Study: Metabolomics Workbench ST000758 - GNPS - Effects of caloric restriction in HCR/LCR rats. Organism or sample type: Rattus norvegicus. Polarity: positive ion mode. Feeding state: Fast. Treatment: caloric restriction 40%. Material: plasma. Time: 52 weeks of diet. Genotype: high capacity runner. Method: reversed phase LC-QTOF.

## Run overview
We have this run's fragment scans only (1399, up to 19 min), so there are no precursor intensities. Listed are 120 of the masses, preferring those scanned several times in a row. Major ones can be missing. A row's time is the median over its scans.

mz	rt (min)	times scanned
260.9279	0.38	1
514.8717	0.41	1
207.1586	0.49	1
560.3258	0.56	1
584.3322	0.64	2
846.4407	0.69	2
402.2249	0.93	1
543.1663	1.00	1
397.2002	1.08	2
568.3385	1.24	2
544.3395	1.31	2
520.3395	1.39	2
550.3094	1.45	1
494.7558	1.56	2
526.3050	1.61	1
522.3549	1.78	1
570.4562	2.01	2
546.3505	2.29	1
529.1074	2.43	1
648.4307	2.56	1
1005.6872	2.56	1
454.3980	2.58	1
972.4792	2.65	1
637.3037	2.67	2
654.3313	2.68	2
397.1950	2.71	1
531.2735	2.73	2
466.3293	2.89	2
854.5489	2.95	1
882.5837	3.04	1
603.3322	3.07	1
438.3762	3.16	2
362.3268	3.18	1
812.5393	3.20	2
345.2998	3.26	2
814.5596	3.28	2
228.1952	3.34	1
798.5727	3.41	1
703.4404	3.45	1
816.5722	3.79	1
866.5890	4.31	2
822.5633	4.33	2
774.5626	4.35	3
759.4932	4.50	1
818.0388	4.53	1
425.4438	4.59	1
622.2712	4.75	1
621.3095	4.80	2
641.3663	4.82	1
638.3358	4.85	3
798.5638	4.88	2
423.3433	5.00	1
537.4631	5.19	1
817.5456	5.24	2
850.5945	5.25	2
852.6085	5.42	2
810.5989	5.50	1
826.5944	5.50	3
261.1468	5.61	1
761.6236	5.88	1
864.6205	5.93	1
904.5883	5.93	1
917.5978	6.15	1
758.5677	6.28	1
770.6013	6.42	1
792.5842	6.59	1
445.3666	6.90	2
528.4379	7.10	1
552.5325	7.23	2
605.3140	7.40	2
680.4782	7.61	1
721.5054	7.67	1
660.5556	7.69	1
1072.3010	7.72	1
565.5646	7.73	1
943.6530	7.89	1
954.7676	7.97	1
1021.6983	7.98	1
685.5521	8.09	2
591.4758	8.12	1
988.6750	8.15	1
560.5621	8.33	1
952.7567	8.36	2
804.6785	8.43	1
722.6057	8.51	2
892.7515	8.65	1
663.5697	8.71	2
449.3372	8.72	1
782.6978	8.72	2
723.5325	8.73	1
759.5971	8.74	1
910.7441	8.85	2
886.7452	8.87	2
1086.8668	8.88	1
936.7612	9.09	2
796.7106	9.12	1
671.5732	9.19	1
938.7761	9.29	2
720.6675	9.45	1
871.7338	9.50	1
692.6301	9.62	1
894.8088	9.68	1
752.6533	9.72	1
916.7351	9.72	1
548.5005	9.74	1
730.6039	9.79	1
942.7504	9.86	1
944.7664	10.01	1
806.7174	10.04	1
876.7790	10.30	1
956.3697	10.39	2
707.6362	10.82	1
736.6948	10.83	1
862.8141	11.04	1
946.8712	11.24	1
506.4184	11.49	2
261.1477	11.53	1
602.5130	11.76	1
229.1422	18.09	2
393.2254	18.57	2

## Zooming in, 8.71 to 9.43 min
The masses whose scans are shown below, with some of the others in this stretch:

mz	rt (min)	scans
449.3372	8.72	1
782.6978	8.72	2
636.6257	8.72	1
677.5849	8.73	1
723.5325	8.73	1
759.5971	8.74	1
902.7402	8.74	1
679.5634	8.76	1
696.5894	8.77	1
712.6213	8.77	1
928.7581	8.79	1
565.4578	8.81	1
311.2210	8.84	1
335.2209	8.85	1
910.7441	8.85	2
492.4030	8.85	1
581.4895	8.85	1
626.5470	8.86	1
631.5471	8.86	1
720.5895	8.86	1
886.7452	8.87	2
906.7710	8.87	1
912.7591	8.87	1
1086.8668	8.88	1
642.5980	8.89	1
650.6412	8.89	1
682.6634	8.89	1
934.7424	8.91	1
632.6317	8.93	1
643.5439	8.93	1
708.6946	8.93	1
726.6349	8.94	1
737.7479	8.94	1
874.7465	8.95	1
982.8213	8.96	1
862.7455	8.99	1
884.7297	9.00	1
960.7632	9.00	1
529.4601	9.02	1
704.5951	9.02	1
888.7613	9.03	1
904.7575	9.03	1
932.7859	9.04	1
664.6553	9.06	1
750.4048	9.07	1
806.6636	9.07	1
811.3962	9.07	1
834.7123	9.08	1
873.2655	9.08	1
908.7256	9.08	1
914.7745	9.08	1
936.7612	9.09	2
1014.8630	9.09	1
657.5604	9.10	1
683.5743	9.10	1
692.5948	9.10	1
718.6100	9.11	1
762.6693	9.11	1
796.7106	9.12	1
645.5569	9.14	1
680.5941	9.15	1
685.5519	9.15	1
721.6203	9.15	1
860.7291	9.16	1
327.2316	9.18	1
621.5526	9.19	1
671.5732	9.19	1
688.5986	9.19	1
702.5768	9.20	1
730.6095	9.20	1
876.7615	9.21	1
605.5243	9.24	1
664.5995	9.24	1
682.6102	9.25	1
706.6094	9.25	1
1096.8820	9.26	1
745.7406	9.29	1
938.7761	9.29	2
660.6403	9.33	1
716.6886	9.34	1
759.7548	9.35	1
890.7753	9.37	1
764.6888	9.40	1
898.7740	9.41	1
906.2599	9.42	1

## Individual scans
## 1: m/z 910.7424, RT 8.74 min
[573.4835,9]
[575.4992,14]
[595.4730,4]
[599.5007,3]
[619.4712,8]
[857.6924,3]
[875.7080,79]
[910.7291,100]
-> Ion formula probably C57H100NO7+.
Fragment ions: m/z 595.4730 C39H63O4+ | m/z 875.7080 C57H95O6+ loss of H2O + NH3

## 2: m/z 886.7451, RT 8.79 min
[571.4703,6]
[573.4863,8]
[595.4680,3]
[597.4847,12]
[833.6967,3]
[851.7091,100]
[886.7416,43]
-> Ion formula probably C55H100NO7+.
Fragment ions: m/z 571.4703 C37H63O4+ | m/z 573.4863 C37H65O4+ | m/z 597.4847 C39H65O4+ | m/z 851.7091 C55H95O6+ loss of H2O + NH3 | m/z 886.7416 C55H100NO7+ precursor

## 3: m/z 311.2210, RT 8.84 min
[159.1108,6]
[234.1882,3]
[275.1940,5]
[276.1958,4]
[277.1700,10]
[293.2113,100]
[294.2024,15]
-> Ion formula probably C18H31O4+.
Fragment ions: m/z 293.2113 C18H29O3+ loss of H2O

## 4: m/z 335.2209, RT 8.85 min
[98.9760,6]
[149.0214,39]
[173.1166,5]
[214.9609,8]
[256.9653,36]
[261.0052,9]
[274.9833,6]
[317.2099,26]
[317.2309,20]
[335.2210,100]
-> Composition C20H31O4+; not identified further. This scan alone may not settle the call.

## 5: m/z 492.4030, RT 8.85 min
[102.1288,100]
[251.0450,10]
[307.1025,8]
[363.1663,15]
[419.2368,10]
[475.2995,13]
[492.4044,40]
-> Fragments with one fitting formula: 102.1288 C6H16N+. Tentative formulas, best first: C30H54NO4+, score 0.19.

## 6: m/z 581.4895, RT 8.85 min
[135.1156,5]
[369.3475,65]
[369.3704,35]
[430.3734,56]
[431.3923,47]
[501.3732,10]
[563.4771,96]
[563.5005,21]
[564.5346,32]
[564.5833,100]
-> C37H66NaO3+; most likely C37H66O3 as [M+Na]+. No structure assigned. Class: Fatty Acyls. This ion alone may not settle the call.
Fragment ions: m/z 369.3704 C24H49O2+ | m/z 431.3923 C29H51O2+ | m/z 563.4771 C37H64NaO2+ loss of H2O

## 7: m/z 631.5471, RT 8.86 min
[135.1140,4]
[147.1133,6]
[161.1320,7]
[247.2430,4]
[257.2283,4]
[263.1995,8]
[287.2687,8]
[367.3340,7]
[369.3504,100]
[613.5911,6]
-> Tentatively the lipid CE 17:4 (C44H70O2, [M+H]+).
Fragment ions: m/z 161.1320 C12H17+ | m/z 263.1995 C17H27O2+ | m/z 367.3340 C27H43+ | m/z 369.3504 C27H45+

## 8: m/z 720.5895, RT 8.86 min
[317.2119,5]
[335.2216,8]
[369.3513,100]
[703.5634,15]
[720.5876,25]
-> Tentatively CCCCCC(O)C=CC1C(=O)C=CC1CC=CCCCC(=O)OC1CCC2(C)C(=CCC3C2CCC2(C)C(C(C)CCCC(C)C)CCC32)C1 (C47H74O4, [M+NH4]+). Class: Steroids and steroid derivatives.
Fragment ions: m/z 317.2119 C20H29O3+ | m/z 335.2216 C20H31O4+ | m/z 369.3513 C27H45+ | m/z 703.5634 C47H75O4+ loss of NH3 | m/z 720.5876 C47H78NO4+ precursor
Chance of each structure for C47H74O4 [M+NH4]+: CCCCCC(O)C=CC1C(=O)C=CC1CC=CCCCC(=O)OC1CCC2(C)C(=CCC3C2CCC2(C)C(C(C)CCCC(C)C)CCC32)C1: 0.62 | other: 0.38

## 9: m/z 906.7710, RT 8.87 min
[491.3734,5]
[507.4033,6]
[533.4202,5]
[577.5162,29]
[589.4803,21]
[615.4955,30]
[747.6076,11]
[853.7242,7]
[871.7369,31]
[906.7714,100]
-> Composition C55H104NO8+; not identified further. Class: Glycerolipids.
Fragment ions: m/z 507.4033 C31H55O5+ | m/z 533.4202 C33H57O5+ | m/z 577.5162 C37H69O4+ | m/z 589.4803 C37H65O5+ | m/z 853.7242 C55H97O6+ loss of 2 H2O + NH3 | m/z 871.7369 C55H99O7+ loss of H2O + NH3 | m/z 906.7714 C55H104NO8+ precursor

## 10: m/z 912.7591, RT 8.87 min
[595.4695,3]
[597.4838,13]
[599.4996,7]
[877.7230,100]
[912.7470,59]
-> Ion formula probably C57H102NO7+.
Fragment ions: m/z 597.4838 C39H65O4+ | m/z 599.4996 C39H67O4+ | m/z 877.7230 C57H97O6+ loss of H2O + NH3

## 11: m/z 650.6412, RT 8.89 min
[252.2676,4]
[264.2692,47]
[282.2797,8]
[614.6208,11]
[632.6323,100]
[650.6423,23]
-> The fragments point to ceramide: Cer 18:1;O2/24:0, C42H83NO3, [M+H]+.
Fragment ions: m/z 252.2676 C17H34N+ | m/z 264.2692 C18H34N+ | m/z 282.2797 C18H36NO+ | m/z 614.6208 C42H80NO+ loss of 2 H2O | m/z 632.6323 C42H82NO2+ loss of H2O | m/z 650.6423 C42H84NO3+ precursor

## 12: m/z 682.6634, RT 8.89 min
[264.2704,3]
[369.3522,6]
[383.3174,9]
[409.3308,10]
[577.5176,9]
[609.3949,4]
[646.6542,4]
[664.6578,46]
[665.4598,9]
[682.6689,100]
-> Tentatively the lipid Cer 43:0;O3 (C43H87NO4, [M+H]+).
Fragment ions: m/z 264.2704 C18H34N+ | m/z 369.3522 C27H45+ | m/z 646.6542 C43H84NO2+ loss of 2 H2O | m/z 664.6578 C43H86NO3+ loss of H2O | m/z 682.6689 C43H88NO4+ precursor

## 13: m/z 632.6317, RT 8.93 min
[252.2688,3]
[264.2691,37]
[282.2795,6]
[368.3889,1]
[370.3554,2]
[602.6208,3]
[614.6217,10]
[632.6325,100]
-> Comes out with scan 11, and together they fit one molecule, C42H83NO3, as [M+H]+ there and [M+H-H2O]+ here. That would make the ion C42H82NO2+.
Fragment ions: m/z 252.2688 C17H34N+ | m/z 264.2691 C18H34N+ | m/z 282.2795 C18H36NO+ | m/z 602.6208 C41H80NO+ loss of CH2O | m/z 614.6217 C42H80NO+ loss of H2O | m/z 632.6325 C42H82NO2+ precursor

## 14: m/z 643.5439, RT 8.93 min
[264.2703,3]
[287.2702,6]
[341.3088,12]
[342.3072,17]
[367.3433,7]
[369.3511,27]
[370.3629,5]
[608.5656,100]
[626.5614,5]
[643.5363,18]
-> Ion formula probably C45H71O2+. This ion alone may not settle the call. Much of the strong signal is not assigned to this ion.

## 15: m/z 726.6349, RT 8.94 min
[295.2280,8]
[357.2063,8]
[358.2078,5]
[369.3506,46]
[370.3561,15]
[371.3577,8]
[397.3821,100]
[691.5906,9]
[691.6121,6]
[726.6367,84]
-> Ion formula probably C47H84NO4+.
Fragment ions: m/z 295.2280 C18H31O3+ | m/z 357.2063 C22H29O4+ | m/z 369.3506 C27H45+ | m/z 397.3821 C29H49+ | m/z 726.6367 C47H84NO4+ precursor
Chance of each structure for C47H80O4 [M+NH4]+: CCCCCC=CC=CC(CCCCCCCC(=O)OC1CCC2(C)C(=CCC3C2CCC2(C)C(C(C)CCC(CC)C(C)C)CCC32)C1)OO (in silico): 0.11 | other: 0.89

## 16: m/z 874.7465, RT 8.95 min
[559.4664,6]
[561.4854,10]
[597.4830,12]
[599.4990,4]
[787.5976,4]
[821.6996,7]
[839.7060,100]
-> Ion formula probably C54H100NO7+.

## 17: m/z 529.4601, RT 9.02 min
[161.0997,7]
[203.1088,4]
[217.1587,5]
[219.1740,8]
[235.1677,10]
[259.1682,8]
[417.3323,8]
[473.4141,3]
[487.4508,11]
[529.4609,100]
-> Ion formula probably C35H61O3+.
Fragment ions: m/z 203.1088 C13H15O2+ | m/z 217.1587 C15H21O+ | m/z 219.1740 C15H23O+ | m/z 235.1677 C15H23O2+ | m/z 259.1682 C17H23O2+ | m/z 487.4508 C33H59O2+ loss of C2H2O | m/z 529.4609 C35H61O3+ precursor
Chance of each structure for C35H60O3 [M+H]+: CCCCCCCCCCCCCCCCCCOC(=O)C=Cc1cc(C(C)(C)C)c(O)c(C(C)(C)C)c1: 0.12 | other: 0.88

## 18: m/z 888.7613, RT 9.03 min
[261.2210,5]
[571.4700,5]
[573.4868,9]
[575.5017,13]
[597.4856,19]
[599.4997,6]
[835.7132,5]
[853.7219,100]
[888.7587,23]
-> Composition C55H102NO7+; not identified further.

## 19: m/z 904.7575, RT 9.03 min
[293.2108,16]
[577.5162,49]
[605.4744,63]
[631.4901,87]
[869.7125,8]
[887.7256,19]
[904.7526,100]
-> Level 4: C55H102NO8+.
Fragment ions: m/z 293.2108 C18H29O3+ | m/z 577.5162 C37H69O4+ | m/z 605.4744 C37H65O6+ | m/z 631.4901 C39H67O6+ | m/z 904.7526 C55H102NO8+ precursor

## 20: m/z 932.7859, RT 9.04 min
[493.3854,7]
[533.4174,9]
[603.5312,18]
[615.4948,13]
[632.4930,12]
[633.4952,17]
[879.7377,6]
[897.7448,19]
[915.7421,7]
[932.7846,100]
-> Ion formula probably C57H106NO8+.
Fragment ions: m/z 533.4174 C33H57O5+ | m/z 603.5312 C39H71O4+ | m/z 615.4948 C39H67O5+ | m/z 632.4930 C38H66NO6+ | m/z 932.7846 C57H106NO8+ precursor

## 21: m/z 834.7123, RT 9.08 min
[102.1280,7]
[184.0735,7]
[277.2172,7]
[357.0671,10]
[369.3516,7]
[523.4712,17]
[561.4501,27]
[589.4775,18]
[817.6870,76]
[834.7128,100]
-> Precursor loses NH3 to 817.6870. Fragments with one fitting formula: 102.1280 C6H16N+.

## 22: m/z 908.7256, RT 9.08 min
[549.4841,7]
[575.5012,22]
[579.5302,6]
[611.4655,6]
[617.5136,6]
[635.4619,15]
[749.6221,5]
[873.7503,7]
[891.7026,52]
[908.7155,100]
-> Composition C55H99NNaO7+; not identified further. This ion alone may not settle the call.
Fragment ions: m/z 579.5302 C35H72NaO4+ | m/z 635.4619 C39H64NaO5+ | m/z 749.6221 C44H86NaO7+ | m/z 891.7026 C55H96NaO7+ loss of NH3

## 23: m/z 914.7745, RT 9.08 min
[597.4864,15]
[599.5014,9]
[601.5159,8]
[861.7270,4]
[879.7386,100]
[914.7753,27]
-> Ion formula probably C57H104NO7+.
Fragment ions: m/z 597.4864 C39H65O4+ | m/z 599.5014 C39H67O4+ | m/z 601.5159 C39H69O4+ | m/z 879.7386 C57H99O6+ loss of H2O + NH3 | m/z 914.7753 C57H104NO7+ precursor

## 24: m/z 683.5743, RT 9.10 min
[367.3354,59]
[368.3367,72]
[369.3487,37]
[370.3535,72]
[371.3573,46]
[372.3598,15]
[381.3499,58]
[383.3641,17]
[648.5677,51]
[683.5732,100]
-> Ion formula probably C48H75O2+.

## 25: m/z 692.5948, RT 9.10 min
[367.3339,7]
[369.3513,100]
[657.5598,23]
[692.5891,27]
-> Tentatively the lipid CE 19:4;O (C46H74O3, [M+NH4]+).
Fragment ions: m/z 367.3339 C27H43+ | m/z 369.3513 C27H45+ | m/z 657.5598 C46H73O2+ loss of H2O + NH3

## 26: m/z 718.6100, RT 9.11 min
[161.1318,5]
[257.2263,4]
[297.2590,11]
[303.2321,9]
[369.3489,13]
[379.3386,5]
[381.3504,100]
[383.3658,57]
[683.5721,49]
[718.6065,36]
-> C48H80NO3+; most likely C48H76O3 as [M+NH4]+. No structure assigned. Class: Steroids and steroid derivatives.
Fragment ions: m/z 161.1318 C12H17+ | m/z 257.2263 C19H29+ | m/z 297.2590 C22H33+ | m/z 303.2321 C20H31O2+ | m/z 379.3386 C28H43+ | m/z 381.3504 C28H45+ | m/z 383.3658 C28H47+ | m/z 683.5721 C48H75O2+ loss of H2O + NH3

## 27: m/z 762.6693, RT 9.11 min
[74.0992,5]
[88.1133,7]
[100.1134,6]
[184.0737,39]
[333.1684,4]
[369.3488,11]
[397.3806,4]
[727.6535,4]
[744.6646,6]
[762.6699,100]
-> Tentatively the lipid PC O-36:0 (C44H92NO6P, [M+H]+).
Fragment ions: m/z 88.1133 C5H14N+ | m/z 100.1134 C6H14N+ | m/z 184.0737 C5H15NO4P+ | m/z 397.3806 C29H49+ | m/z 744.6646 C44H91NO5P+ loss of H2O | m/z 762.6699 C44H93NO6P+ precursor

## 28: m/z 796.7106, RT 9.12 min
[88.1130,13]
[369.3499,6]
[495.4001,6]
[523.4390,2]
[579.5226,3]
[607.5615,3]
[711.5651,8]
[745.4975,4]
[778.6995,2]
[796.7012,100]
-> Fragments with one fitting formula: 88.1130 C5H14N+.

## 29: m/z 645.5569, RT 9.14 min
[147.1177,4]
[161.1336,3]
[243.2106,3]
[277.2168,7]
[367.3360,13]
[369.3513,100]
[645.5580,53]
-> Tentatively the lipid CE 18:4 (C45H72O2, [M+H]+).
Fragment ions: m/z 277.2168 C18H29O2+ | m/z 367.3360 C27H43+ | m/z 369.3513 C27H45+ | m/z 645.5580 C45H73O2+ precursor

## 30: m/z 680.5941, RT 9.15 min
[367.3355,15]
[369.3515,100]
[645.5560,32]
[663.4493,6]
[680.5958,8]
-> C45H78NO3+; most likely C45H74O3 as [M+NH4]+. No structure assigned. Class: Steroids and steroid derivatives.
Fragment ions: m/z 367.3355 C27H43+ | m/z 369.3515 C27H45+ | m/z 680.5958 C45H78NO3+ precursor

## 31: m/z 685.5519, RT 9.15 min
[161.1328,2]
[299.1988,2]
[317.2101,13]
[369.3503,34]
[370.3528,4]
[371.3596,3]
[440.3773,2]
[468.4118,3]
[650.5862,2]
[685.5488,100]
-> Comes out with scan 30, and together they fit one molecule, C45H74O3, as [M+NH4]+ there and [M+Na]+ here. [M+Na]+ of C45H74O3; a weak lead is CCCc1oc(CCCCCCCCC(=O)OC2CCC3(C)C(=CCC4C3CCC3(C)C(C(C)CCCC(C)C)CCC43)C2)c(C)c1C or something close to it. Class: Steroids and steroid derivatives. This ion alone may not settle the call.
Fragment ions: m/z 161.1328 C12H17+ | m/z 685.5488 C45H74NaO3+ precursor

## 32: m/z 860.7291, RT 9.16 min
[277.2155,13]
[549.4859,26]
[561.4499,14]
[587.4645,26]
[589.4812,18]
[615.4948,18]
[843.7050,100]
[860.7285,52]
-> Ion formula probably C53H98NO7+.
Fragment ions: m/z 277.2155 C18H29O2+ | m/z 549.4859 C35H65O4+ | m/z 561.4499 C35H61O5+ | m/z 587.4645 C37H63O5+ | m/z 589.4812 C37H65O5+ | m/z 615.4948 C39H67O5+ | m/z 843.7050 C53H95O7+ loss of NH3 | m/z 860.7285 C53H98NO7+ precursor

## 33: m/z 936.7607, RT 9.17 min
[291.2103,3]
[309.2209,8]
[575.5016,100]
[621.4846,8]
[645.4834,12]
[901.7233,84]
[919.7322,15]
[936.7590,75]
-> Ion formula probably C59H102NO7+.
Fragment ions: m/z 309.2209 C22H29O+ | m/z 575.5016 C37H67O4+ | m/z 621.4846 C41H65O4+ | m/z 901.7233 C59H97O6+ loss of H2O + NH3 | m/z 936.7590 C59H102NO7+ precursor

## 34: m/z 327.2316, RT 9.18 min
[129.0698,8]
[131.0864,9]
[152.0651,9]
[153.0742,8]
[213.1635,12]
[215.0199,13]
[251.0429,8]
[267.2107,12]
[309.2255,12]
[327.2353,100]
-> Ion formula probably C22H31O2+.

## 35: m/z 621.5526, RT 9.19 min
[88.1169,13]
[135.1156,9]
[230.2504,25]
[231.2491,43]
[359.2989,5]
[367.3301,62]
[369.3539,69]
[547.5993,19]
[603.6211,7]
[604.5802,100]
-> Ion formula probably C43H73O2+. This scan alone may not settle the call.

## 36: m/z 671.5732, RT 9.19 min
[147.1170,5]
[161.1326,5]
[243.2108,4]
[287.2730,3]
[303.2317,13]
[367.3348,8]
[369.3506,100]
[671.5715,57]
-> Tentatively the lipid CE 20:5 (C47H74O2, [M+H]+).
Fragment ions: m/z 147.1170 C11H15+ | m/z 161.1326 C12H17+ | m/z 243.2108 C18H27+ | m/z 303.2317 C20H31O2+ | m/z 367.3348 C27H43+ | m/z 369.3506 C27H45+ | m/z 671.5715 C47H75O2+ precursor

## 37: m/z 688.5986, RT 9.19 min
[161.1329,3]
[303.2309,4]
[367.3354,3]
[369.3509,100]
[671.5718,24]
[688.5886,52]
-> Comes out with scan 36, and together they fit one molecule, C47H74O2, as [M+H]+ there and [M+NH4]+ here. cholesteryl ester; CE 20:5; C47H74O2; [M+NH4]+.
Fragment ions: m/z 369.3509 C27H45+ | m/z 671.5718 C47H75O2+ loss of NH3

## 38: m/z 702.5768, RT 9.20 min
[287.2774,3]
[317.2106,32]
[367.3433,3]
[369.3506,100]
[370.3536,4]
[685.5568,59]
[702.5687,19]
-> Composition C45H77NNaO3+; not identified further. This ion alone may not settle the call.
Fragment ions: m/z 685.5568 C45H74NaO3+ loss of NH3

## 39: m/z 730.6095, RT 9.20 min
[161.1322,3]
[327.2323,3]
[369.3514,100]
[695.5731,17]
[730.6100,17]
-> Probably CE 22:6;O, C49H76O3, as [M+NH4]+.
Fragment ions: m/z 369.3514 C27H45+ | m/z 695.5731 C49H75O2+ loss of H2O + NH3 | m/z 730.6100 C49H80NO3+ precursor

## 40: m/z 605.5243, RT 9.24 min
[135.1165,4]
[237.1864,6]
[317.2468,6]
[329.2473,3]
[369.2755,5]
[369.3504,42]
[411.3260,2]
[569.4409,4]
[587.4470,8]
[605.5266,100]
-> Tentative formulas, best first: C37H69N2O4+, score 0.17.

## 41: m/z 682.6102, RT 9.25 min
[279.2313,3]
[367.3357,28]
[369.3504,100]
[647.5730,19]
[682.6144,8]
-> [M+NH4]+ of CE 18:2;O, C45H76O3.
Fragment ions: m/z 367.3357 C27H43+ | m/z 369.3504 C27H45+ | m/z 647.5730 C45H75O2+ loss of H2O + NH3 | m/z 682.6144 C45H80NO3+ precursor

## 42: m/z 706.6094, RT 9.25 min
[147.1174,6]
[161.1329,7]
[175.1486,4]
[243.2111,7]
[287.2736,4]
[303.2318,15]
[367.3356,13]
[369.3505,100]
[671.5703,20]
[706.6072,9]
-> [M+NH4]+ of CE 20:4;O, C47H76O3.
Fragment ions: m/z 147.1174 C11H15+ | m/z 161.1329 C12H17+ | m/z 175.1486 C13H19+ | m/z 243.2111 C18H27+ | m/z 287.2736 C21H35+ | m/z 303.2318 C20H31O2+ | m/z 367.3356 C27H43+ | m/z 369.3505 C27H45+ | m/z 706.6072 C47H80NO3+ precursor

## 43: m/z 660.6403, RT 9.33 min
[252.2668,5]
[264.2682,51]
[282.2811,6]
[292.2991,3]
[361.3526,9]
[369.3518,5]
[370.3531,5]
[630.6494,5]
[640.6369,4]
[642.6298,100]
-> Tentative formulas, best first: C42H82N3O2+, score 0.10.

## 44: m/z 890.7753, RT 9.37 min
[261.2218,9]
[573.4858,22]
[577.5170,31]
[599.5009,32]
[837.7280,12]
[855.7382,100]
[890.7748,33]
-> C55H104NO7+; most likely C55H100O7 as [M+NH4]+. No structure assigned. Class: Glycerolipids.
Fragment ions: m/z 261.2218 C18H29O+ | m/z 573.4858 C37H65O4+ | m/z 577.5170 C37H69O4+ | m/z 837.7280 C55H97O5+ loss of 2 H2O + NH3 | m/z 855.7382 C55H99O6+ loss of H2O + NH3 | m/z 890.7748 C55H104NO7+ precursor

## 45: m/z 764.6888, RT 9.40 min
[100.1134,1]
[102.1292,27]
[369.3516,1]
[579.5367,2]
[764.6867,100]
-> Ion formula probably C51H90NO3+.
Fragment ions: m/z 369.3516 C27H45+ | m/z 764.6867 C51H90NO3+ precursor

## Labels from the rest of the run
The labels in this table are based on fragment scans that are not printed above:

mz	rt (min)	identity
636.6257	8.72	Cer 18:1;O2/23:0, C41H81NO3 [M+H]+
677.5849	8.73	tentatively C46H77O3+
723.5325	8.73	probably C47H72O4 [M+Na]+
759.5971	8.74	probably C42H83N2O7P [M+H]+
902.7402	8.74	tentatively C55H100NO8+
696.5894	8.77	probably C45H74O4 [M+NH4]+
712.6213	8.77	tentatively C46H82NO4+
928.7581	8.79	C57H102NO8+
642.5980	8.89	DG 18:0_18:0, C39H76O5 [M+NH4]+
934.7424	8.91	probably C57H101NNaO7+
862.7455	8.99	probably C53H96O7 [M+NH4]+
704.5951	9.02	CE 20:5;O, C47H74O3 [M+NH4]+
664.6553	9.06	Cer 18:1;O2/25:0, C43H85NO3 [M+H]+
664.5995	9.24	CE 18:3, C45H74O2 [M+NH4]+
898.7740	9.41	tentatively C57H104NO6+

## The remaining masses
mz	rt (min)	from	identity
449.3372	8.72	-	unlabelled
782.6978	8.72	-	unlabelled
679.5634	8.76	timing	probably [M+H]+ of the molecule that gives 696.5894 (C45H74O4)
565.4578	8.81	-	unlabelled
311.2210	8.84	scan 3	tentatively C18H31O4+
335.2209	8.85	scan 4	probably C20H31O4+
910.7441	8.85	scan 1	tentatively C57H100NO7+
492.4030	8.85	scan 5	unlabelled
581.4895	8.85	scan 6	probably C37H66O3 [M+Na]+
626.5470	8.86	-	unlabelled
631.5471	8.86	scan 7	tentatively CE 17:4, C44H70O2 [M+H]+
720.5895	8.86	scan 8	tentatively CCCCCC(O)C=CC1C(=O)C=CC1CC=CCCCC(=O)OC1CCC2(C)C(=CCC3C2CCC2(C)C(C(C)CCCC(C)C)CCC32)C1, C47H74O4 [M+NH4]+
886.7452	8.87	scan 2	tentatively C55H100NO7+
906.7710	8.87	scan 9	C55H104NO8+
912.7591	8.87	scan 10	tentatively C57H102NO7+
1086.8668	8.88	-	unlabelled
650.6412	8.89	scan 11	Cer 18:1;O2/24:0, C42H83NO3 [M+H]+
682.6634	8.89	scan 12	tentatively Cer 43:0;O3, C43H87NO4 [M+H]+
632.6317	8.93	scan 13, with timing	probably [M+H-H2O]+ of the molecule that gives 650.6412 (Cer 18:1;O2/24:0)
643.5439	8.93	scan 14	tentatively C45H71O2+ (the spectrum may be mixed)
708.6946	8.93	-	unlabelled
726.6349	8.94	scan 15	tentatively C47H84NO4+
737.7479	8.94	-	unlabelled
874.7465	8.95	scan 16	tentatively C54H100NO7+
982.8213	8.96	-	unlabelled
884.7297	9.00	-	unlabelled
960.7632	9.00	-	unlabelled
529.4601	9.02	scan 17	tentatively C35H61O3+
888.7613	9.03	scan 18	probably C55H102NO7+
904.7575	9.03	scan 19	C55H102NO8+
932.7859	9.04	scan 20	tentatively C57H106NO8+
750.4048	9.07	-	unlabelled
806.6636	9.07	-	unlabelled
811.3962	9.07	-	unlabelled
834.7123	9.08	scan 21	unlabelled
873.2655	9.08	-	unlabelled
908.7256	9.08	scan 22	probably C55H99NNaO7+
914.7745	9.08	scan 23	tentatively C57H104NO7+
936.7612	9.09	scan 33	tentatively C59H102NO7+
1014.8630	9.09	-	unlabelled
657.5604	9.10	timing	probably [M+H-H2O]+ of the molecule that gives 692.5948 (tentatively CE 19:4;O)
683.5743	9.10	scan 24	tentatively C48H75O2+
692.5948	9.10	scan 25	tentatively CE 19:4;O, C46H74O3 [M+NH4]+
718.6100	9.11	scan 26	probably C48H76O3 [M+NH4]+
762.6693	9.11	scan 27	tentatively PC O-36:0, C44H92NO6P [M+H]+
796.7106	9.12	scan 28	unlabelled
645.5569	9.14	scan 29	tentatively CE 18:4, C45H72O2 [M+H]+
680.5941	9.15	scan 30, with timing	probably [M+NH4]+ of the molecule that gives 685.5519 (C45H74O3)
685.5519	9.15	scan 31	tentatively CCCc1oc(CCCCCCCCC(=O)OC2CCC3(C)C(=CCC4C3CCC3(C)C(C(C)CCCC(C)C)CCC43)C2)c(C)c1C or an isomer, C45H74O3 [M+Na]+
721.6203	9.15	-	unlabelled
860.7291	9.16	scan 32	tentatively C53H98NO7+
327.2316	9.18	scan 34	tentatively C22H31O2+
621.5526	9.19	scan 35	tentatively C43H73O2+
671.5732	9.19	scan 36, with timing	probably [M+H]+ of the molecule that gives 688.5986 (CE 20:5)
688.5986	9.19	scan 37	CE 20:5, C47H74O2 [M+NH4]+
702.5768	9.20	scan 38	probably C45H77NNaO3+
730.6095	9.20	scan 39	likely CE 22:6;O, C49H76O3 [M+NH4]+
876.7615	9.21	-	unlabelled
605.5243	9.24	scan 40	unlabelled
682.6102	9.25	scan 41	CE 18:2;O, C45H76O3 [M+NH4]+
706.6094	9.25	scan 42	CE 20:4;O, C47H76O3 [M+NH4]+
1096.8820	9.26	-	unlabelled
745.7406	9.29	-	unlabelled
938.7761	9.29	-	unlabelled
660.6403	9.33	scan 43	unlabelled
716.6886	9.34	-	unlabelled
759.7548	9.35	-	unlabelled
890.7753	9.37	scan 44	probably C55H100O7 [M+NH4]+
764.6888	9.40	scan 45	tentatively C51H90NO3+
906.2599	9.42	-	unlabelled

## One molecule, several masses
- At 8.77 min, 2 masses probably come from one molecule, C45H74O4: 696.5894 [M+NH4]+ and 679.5634 [M+H]+.
- At 8.89 min, 2 masses probably come from one molecule, Cer 18:1;O2/24:0 (C42H83NO3): 650.6412 [M+H]+ and 632.6317 [M+H-H2O]+.
- At 9.10 min, 2 masses probably come from one molecule, tentatively CE 19:4;O (C46H74O3): 692.5948 [M+NH4]+ and 657.5604 [M+H-H2O]+.
- At 9.15 min, 2 masses probably come from one molecule, tentatively CCCc1oc(CCCCCCCCC(=O)OC2CCC3(C)C(=CCC4C3CCC3(C)C(C(C)CCCC(C)C)CCC43)C2)c(C)c1C or an isomer (C45H74O3): 685.5519 [M+Na]+ and 680.5941 [M+NH4]+.
- At 9.19 min, 2 masses probably come from one molecule, CE 20:5 (C47H74O2): 688.5986 [M+NH4]+ and 671.5732 [M+H]+.